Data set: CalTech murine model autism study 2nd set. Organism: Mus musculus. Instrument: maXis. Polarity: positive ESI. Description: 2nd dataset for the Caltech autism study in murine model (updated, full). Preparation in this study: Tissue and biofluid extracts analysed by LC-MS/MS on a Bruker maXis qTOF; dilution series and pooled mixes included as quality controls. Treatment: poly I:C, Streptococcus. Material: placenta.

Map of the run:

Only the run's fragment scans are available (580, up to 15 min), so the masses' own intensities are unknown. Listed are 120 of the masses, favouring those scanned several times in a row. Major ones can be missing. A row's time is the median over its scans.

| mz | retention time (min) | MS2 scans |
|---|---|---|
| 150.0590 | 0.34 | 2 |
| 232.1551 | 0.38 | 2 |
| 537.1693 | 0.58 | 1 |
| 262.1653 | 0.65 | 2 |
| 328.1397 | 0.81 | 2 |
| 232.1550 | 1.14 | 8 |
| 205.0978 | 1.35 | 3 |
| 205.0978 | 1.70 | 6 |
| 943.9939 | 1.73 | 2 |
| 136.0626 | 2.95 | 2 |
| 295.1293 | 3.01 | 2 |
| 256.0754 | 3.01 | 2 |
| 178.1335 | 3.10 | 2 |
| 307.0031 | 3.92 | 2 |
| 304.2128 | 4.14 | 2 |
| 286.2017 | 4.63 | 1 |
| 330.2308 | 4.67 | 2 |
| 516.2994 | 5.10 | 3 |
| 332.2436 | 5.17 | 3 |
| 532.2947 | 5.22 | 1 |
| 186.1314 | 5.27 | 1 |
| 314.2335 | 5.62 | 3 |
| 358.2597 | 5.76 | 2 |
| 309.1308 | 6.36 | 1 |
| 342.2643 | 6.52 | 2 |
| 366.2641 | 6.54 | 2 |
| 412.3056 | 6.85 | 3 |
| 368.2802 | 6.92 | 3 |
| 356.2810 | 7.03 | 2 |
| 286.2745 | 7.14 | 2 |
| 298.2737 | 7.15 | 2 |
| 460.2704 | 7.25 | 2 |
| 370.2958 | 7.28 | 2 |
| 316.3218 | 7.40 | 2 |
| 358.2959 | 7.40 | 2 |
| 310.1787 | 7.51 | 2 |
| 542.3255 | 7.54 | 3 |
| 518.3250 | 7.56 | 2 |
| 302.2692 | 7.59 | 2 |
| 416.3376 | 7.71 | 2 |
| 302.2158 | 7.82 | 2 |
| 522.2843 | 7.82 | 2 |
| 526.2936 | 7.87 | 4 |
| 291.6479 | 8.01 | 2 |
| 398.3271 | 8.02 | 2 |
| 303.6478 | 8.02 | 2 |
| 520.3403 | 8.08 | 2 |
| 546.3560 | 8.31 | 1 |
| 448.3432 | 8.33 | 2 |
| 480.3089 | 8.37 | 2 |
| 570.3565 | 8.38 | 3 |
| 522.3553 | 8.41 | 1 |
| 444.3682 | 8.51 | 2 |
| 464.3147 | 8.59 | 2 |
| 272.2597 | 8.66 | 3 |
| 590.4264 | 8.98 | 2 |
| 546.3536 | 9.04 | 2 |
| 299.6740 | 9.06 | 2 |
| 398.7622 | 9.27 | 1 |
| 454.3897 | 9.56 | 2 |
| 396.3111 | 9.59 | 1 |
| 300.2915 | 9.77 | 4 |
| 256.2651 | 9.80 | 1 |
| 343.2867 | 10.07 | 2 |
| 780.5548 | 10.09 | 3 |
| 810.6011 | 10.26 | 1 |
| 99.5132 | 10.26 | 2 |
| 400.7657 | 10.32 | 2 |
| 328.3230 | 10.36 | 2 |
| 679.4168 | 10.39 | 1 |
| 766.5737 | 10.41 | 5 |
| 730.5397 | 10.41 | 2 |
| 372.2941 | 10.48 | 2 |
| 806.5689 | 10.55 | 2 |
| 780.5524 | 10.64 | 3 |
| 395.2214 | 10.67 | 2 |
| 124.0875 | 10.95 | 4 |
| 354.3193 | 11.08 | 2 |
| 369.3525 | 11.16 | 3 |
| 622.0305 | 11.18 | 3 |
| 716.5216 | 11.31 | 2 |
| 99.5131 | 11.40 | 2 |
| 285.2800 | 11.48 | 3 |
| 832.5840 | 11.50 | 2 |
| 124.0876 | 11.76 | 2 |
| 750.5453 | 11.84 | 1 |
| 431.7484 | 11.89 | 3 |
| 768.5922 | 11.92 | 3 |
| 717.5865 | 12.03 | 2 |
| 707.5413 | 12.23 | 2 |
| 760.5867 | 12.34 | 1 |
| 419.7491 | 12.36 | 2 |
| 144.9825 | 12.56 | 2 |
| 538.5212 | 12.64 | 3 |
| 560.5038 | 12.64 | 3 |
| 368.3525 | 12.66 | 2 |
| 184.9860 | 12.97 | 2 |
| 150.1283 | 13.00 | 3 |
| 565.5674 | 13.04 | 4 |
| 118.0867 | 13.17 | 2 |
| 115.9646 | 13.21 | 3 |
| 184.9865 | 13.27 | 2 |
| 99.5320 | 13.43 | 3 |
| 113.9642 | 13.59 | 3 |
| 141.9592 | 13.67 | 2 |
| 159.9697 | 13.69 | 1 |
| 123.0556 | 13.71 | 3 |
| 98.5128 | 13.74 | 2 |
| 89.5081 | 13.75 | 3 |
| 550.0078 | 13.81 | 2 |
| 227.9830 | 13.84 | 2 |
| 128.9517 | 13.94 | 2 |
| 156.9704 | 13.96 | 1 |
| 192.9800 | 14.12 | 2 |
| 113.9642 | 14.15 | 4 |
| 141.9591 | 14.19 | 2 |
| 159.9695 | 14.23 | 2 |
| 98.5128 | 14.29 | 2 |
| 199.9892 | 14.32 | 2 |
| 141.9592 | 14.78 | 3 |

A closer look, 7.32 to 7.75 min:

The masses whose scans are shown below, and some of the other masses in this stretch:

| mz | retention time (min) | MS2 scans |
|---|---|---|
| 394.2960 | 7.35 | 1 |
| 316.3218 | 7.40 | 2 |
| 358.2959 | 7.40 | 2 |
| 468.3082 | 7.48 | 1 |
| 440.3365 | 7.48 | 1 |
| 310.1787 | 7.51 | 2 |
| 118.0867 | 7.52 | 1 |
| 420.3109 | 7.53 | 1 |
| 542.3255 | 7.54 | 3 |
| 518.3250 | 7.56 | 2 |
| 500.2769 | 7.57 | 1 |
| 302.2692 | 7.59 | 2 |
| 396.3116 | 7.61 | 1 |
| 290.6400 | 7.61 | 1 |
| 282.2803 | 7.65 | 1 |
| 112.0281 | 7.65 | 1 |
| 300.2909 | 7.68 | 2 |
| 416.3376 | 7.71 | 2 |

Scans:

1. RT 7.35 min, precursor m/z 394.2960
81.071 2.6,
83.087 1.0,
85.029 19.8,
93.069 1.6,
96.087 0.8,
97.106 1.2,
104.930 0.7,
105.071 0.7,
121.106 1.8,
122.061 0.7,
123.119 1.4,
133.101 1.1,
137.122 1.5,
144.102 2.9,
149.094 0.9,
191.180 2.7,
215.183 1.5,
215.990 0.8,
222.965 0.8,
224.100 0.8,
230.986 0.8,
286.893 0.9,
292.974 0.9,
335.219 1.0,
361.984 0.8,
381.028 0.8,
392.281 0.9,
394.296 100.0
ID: Tentative composition C23H40NO4+. Likely class: Fatty Acyls.
Fragment ions: m/z 394.296 precursor; m/z 191.180 C14H23+; m/z 144.102 C7H14NO2+; m/z 133.101 C10H13+; m/z 93.069 C7H9+; m/z 85.029 C4H5O2+; m/z 83.087 C6H11+; m/z 81.071 C6H9+

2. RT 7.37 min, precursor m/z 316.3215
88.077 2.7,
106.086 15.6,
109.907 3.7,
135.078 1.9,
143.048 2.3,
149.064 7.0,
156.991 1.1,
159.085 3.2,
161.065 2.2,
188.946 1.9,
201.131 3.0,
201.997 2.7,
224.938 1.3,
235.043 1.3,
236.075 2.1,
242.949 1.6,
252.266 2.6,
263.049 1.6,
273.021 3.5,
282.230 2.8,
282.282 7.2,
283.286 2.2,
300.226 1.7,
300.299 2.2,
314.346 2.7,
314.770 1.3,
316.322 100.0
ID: Tentative composition C19H42NO2+.

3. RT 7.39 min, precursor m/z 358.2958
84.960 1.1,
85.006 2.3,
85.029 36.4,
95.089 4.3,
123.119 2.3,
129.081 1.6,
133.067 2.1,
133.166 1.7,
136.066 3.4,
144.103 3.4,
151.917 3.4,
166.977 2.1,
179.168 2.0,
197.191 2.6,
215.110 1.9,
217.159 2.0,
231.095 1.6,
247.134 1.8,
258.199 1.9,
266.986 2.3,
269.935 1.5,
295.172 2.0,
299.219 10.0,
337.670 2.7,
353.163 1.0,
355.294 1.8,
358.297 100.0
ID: Tentative composition C20H40NO4+. Likely class: Fatty Acyls.
Fragment ions: m/z 358.297 precursor; m/z 197.191 C13H25O+; m/z 144.103 C7H14NO2+; m/z 85.029 C4H5O2+

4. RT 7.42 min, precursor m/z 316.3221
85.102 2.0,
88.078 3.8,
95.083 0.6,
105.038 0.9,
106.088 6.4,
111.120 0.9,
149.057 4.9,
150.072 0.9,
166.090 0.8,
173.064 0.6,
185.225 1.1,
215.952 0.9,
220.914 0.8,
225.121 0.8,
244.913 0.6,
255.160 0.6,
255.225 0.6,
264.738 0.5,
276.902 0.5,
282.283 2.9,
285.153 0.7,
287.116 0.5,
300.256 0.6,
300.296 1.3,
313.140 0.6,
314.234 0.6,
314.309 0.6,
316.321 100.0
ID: Tentative composition C19H42NO2+.

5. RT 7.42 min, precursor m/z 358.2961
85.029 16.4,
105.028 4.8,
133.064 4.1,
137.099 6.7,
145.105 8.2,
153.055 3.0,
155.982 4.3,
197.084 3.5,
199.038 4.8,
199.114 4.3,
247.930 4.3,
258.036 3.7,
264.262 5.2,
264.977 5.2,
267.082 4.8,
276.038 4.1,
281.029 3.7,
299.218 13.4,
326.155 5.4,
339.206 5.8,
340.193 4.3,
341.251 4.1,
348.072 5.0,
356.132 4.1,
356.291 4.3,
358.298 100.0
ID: Tentative composition C20H40NO4+. A better scan would help confirm this.

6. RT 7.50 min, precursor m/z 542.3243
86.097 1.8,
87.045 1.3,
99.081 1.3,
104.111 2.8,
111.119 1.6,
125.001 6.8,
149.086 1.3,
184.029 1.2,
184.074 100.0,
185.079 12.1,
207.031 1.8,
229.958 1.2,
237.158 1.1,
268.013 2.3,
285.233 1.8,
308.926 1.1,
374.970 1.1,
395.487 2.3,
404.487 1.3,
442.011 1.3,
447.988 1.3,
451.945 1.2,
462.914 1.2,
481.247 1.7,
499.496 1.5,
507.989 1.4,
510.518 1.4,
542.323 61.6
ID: Probably LPC 20:5, C28H48NO7P, as [M+H]+.
Fragment ions: m/z 542.323 precursor; m/z 184.074 C5H15NO4P+; m/z 125.001 C2H6O4P+

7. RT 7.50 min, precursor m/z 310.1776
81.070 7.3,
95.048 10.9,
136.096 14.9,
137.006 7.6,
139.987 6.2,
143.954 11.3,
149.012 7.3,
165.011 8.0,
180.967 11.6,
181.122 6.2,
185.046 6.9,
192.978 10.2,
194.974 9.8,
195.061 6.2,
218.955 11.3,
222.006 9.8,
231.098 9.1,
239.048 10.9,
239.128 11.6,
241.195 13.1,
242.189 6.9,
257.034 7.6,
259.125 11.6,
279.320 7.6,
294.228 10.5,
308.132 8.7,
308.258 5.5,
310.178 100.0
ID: Tentative composition C18H25NNaO2+. Another ion of the same compound would help confirm this.

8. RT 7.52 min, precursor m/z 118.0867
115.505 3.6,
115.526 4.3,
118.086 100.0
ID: Composition C5H12NO2+; not identified further. A better scan would help confirm this.

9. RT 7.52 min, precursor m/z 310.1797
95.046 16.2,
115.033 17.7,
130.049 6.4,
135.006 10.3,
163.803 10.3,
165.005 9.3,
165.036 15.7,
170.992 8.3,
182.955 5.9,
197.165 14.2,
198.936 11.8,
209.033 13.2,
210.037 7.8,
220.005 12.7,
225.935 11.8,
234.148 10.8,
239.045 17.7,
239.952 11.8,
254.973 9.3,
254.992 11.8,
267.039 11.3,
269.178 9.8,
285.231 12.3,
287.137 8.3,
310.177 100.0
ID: Tentative composition C18H25NNaO2+. Another ion of the same compound would help confirm this. Some main peaks are unassigned, so the spectrum may be mixed.

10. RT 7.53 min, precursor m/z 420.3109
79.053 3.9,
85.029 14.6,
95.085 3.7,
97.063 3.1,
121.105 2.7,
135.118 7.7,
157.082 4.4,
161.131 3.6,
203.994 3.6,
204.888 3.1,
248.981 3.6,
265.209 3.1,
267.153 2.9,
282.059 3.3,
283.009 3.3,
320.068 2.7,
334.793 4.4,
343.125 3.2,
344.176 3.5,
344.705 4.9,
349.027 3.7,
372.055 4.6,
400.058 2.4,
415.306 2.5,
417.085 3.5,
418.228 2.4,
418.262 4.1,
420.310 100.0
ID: Tentative composition C25H42NO4+.

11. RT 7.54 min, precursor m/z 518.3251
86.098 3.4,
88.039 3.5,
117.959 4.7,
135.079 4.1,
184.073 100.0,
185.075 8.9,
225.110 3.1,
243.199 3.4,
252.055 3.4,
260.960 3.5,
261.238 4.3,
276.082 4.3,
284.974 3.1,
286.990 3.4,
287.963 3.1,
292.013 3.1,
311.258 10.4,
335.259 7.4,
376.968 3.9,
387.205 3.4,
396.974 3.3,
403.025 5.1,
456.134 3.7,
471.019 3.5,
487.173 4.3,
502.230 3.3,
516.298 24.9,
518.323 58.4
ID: Tentatively the lipid LPC 18:3 (C26H48NO7P, [M+H]+).
Fragment ions: m/z 518.323 precursor; m/z 335.259 C21H35O3+; m/z 311.258 C19H35O3+; m/z 184.073 C5H15NO4P+

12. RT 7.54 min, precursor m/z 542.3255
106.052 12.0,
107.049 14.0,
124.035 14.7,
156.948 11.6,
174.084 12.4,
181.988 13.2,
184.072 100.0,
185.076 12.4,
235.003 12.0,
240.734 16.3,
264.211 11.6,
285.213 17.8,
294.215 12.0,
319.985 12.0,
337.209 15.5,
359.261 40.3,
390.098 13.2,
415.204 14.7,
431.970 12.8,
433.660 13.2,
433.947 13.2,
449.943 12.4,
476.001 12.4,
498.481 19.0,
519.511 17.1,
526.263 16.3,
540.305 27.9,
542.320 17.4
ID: Composition C28H49NO7P+; not identified further. A better scan would help confirm this. Some main peaks are unassigned, so the spectrum may be mixed.

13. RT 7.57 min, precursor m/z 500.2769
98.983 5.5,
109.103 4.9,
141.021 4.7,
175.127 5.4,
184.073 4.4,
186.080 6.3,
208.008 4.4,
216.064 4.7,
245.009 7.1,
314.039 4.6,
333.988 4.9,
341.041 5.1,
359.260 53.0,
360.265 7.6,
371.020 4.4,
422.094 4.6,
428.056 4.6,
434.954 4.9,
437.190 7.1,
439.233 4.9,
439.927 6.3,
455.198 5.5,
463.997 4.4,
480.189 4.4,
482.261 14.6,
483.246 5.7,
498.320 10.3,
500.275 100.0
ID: Tentative composition C25H43NO7P+.

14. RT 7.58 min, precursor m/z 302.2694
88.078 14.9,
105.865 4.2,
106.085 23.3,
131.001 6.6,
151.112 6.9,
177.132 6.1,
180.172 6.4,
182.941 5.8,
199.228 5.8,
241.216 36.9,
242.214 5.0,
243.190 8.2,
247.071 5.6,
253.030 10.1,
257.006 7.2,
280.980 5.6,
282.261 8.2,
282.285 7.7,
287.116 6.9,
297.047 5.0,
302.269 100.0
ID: C17H36NO3+; most likely C17H35NO3 as [M+H]+. No structure assigned.

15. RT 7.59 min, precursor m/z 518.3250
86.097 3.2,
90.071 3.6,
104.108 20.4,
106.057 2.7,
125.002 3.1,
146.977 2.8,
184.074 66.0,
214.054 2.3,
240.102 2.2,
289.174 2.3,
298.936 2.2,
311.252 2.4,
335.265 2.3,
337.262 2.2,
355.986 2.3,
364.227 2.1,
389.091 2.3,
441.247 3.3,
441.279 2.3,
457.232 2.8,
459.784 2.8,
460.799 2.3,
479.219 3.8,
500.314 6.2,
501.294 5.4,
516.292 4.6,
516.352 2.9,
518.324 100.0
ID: Tentatively the lipid LPC 18:3 (C26H48NO7P, [M+H]+).
Fragment ions: m/z 518.324 precursor; m/z 500.314 C26H47NO6P+; m/z 184.074 C5H15NO4P+; m/z 125.002 C2H6O4P+; m/z 104.108 C5H14NO+; m/z 86.097 C5H12N+

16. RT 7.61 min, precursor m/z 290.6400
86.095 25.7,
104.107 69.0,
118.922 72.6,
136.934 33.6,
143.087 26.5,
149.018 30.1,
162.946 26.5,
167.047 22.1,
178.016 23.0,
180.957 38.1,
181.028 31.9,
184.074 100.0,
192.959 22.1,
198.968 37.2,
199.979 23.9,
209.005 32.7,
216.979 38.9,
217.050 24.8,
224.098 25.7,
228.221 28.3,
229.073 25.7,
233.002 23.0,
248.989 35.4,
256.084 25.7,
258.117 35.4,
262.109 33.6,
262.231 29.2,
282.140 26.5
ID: Formula: undetermined. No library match.

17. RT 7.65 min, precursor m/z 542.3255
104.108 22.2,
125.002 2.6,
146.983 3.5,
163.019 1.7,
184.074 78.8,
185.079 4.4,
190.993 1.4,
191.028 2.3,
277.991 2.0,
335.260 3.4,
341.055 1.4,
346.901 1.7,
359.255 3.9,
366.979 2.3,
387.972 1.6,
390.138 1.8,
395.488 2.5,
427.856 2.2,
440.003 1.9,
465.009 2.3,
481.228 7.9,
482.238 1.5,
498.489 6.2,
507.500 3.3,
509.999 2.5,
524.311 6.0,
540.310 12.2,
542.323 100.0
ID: Tentatively the lipid LPC 20:5 (C28H48NO7P, [M+H]+).
Fragment ions: m/z 542.323 precursor; m/z 524.311 C28H47NO6P+; m/z 335.260 C21H35O3+; m/z 184.074 C5H15NO4P+; m/z 104.108 C5H14NO+

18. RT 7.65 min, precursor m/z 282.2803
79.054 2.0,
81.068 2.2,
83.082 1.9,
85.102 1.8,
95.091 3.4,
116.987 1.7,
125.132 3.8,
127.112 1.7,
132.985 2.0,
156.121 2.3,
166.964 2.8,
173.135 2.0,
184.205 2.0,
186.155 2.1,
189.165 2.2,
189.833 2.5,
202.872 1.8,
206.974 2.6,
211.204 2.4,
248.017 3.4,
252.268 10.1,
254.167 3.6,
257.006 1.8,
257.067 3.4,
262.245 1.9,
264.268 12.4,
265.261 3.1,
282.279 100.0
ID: Composition C18H36NO+; not identified further.

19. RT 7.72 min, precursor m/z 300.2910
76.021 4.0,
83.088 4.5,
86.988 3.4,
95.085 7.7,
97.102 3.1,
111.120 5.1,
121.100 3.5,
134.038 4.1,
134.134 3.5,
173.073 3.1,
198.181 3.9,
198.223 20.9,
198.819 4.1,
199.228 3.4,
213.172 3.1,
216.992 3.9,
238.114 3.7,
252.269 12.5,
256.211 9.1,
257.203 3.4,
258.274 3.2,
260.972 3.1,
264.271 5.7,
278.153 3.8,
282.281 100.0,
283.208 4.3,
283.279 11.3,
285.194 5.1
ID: C18H38NO2+; most likely C18H37NO2 as [M+H]+. No structure assigned.
Fragment ions: m/z 282.281 C18H36NO+; m/z 264.271 C18H34N+; m/z 252.269 C17H34N+; m/z 198.223 C13H28N+; m/z 95.085 C7H11+

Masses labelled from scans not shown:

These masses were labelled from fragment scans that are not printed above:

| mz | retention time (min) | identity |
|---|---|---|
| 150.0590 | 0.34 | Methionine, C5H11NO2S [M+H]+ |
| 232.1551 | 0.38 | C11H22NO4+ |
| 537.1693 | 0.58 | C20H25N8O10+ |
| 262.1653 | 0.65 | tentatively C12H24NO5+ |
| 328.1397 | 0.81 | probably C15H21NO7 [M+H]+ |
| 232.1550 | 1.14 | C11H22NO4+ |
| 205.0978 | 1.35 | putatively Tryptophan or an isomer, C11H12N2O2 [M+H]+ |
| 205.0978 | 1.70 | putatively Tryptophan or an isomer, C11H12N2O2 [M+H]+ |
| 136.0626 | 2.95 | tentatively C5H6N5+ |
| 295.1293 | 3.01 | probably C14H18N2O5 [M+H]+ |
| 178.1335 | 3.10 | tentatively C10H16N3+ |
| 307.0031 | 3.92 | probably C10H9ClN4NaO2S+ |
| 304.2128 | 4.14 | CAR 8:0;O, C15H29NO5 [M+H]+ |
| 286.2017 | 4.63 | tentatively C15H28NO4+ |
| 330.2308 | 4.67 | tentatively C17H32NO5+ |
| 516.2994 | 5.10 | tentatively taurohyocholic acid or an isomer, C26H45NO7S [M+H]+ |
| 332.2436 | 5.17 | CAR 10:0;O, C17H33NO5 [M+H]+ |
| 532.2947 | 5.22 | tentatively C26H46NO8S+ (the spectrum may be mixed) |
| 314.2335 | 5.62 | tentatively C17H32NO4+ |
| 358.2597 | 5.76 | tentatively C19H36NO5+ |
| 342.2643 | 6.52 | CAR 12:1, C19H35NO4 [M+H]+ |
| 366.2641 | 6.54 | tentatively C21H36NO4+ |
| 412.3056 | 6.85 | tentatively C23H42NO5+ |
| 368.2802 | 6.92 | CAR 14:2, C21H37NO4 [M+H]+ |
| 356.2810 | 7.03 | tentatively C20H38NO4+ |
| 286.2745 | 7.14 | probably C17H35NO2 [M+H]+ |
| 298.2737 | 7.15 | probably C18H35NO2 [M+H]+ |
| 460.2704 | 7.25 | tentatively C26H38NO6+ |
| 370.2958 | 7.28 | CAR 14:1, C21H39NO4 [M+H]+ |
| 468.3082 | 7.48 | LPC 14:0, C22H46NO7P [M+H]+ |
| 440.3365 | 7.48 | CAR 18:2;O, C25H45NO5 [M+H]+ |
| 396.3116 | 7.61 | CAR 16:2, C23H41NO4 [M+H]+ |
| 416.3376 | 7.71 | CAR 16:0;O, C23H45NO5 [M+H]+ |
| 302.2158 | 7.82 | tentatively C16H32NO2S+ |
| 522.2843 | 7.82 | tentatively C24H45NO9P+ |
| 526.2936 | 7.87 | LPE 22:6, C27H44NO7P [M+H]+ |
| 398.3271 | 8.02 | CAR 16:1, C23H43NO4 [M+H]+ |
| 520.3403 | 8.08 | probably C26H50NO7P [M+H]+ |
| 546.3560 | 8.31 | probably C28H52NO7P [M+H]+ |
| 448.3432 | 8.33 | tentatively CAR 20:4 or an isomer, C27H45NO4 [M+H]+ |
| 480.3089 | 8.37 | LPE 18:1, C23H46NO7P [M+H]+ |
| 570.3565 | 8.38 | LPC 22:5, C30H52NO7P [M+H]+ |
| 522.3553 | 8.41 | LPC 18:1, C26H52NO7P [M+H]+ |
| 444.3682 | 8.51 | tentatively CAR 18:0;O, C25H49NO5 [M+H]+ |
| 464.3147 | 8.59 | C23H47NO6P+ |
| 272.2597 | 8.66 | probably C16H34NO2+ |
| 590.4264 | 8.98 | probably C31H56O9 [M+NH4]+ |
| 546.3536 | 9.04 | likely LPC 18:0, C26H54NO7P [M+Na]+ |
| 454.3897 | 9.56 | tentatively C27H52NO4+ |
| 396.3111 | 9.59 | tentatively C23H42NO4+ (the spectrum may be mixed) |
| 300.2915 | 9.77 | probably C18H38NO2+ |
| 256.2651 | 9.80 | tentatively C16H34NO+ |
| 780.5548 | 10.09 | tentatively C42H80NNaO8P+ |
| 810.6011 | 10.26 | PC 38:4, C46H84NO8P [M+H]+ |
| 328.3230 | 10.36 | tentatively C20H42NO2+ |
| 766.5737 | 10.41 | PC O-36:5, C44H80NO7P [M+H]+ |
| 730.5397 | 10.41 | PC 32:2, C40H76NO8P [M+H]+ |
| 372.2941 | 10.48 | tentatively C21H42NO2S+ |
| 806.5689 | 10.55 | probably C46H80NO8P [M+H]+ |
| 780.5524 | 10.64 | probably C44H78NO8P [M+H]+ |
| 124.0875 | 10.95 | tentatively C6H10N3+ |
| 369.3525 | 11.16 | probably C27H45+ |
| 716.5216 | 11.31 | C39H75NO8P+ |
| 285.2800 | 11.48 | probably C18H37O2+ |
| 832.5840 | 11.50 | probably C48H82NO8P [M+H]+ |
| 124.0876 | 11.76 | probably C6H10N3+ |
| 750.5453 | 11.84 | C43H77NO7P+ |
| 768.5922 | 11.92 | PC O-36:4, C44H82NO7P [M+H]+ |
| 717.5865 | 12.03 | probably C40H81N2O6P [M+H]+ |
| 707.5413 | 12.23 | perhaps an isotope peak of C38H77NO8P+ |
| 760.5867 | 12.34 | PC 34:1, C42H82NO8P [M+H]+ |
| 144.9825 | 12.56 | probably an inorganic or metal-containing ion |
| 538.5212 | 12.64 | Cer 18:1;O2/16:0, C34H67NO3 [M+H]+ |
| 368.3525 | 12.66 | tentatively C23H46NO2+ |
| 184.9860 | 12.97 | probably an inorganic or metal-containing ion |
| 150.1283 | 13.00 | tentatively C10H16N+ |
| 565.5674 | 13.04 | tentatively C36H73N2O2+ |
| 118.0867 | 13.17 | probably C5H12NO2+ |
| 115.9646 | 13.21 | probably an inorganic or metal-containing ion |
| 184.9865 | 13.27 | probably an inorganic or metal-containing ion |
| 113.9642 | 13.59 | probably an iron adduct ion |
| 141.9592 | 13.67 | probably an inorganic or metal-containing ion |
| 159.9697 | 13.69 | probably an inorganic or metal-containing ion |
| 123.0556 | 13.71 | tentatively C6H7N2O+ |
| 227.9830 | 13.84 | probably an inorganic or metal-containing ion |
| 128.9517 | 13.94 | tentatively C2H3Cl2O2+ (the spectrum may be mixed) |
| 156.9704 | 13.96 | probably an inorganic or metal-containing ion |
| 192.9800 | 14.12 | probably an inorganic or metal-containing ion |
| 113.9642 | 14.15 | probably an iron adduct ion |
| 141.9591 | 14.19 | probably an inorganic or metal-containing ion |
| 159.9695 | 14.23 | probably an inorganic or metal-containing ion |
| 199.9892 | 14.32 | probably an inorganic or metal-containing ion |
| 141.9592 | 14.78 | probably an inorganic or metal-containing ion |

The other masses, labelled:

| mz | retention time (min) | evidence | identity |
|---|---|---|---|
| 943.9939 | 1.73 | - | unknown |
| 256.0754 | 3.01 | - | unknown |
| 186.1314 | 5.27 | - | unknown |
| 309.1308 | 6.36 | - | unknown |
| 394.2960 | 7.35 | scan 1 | tentatively C23H40NO4+ |
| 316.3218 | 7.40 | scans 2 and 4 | tentatively C19H42NO2+ |
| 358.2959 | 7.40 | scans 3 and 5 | tentatively C20H40NO4+ |
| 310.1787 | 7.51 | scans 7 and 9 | tentatively C18H25NNaO2+ |
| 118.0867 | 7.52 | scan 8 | probably C5H12NO2+ |
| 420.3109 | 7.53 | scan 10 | tentatively C25H42NO4+ |
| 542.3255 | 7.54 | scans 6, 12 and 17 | likely LPC 20:5, C28H48NO7P [M+H]+ |
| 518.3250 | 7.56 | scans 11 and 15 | tentatively LPC 18:3, C26H48NO7P [M+H]+ |
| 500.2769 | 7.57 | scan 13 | tentatively C25H43NO7P+ |
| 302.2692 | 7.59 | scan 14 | probably C17H35NO3 [M+H]+ |
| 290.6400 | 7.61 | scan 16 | unknown |
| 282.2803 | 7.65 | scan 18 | probably C18H36NO+ |
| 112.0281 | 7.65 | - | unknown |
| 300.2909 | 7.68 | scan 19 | probably C18H37NO2 [M+H]+ |
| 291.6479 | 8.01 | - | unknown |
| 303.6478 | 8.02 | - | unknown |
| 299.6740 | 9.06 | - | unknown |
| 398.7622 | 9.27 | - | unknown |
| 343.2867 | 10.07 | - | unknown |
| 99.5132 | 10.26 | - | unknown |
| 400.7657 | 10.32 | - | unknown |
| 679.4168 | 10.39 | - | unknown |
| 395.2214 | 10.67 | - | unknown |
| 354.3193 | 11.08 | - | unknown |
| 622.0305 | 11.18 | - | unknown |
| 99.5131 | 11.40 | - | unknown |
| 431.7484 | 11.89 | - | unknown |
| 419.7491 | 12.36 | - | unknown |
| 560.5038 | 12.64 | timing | probably [M+Na]+ of the molecule that gives 538.5212 (Cer 18:1;O2/16:0) |
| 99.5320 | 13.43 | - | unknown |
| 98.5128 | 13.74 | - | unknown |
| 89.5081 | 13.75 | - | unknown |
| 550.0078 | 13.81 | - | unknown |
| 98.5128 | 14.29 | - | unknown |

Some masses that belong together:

- At 12.64 min, 2 masses probably come from one molecule, Cer 18:1;O2/16:0 (C34H67NO3): 538.5212 [M+H]+ and 560.5038 [M+Na]+.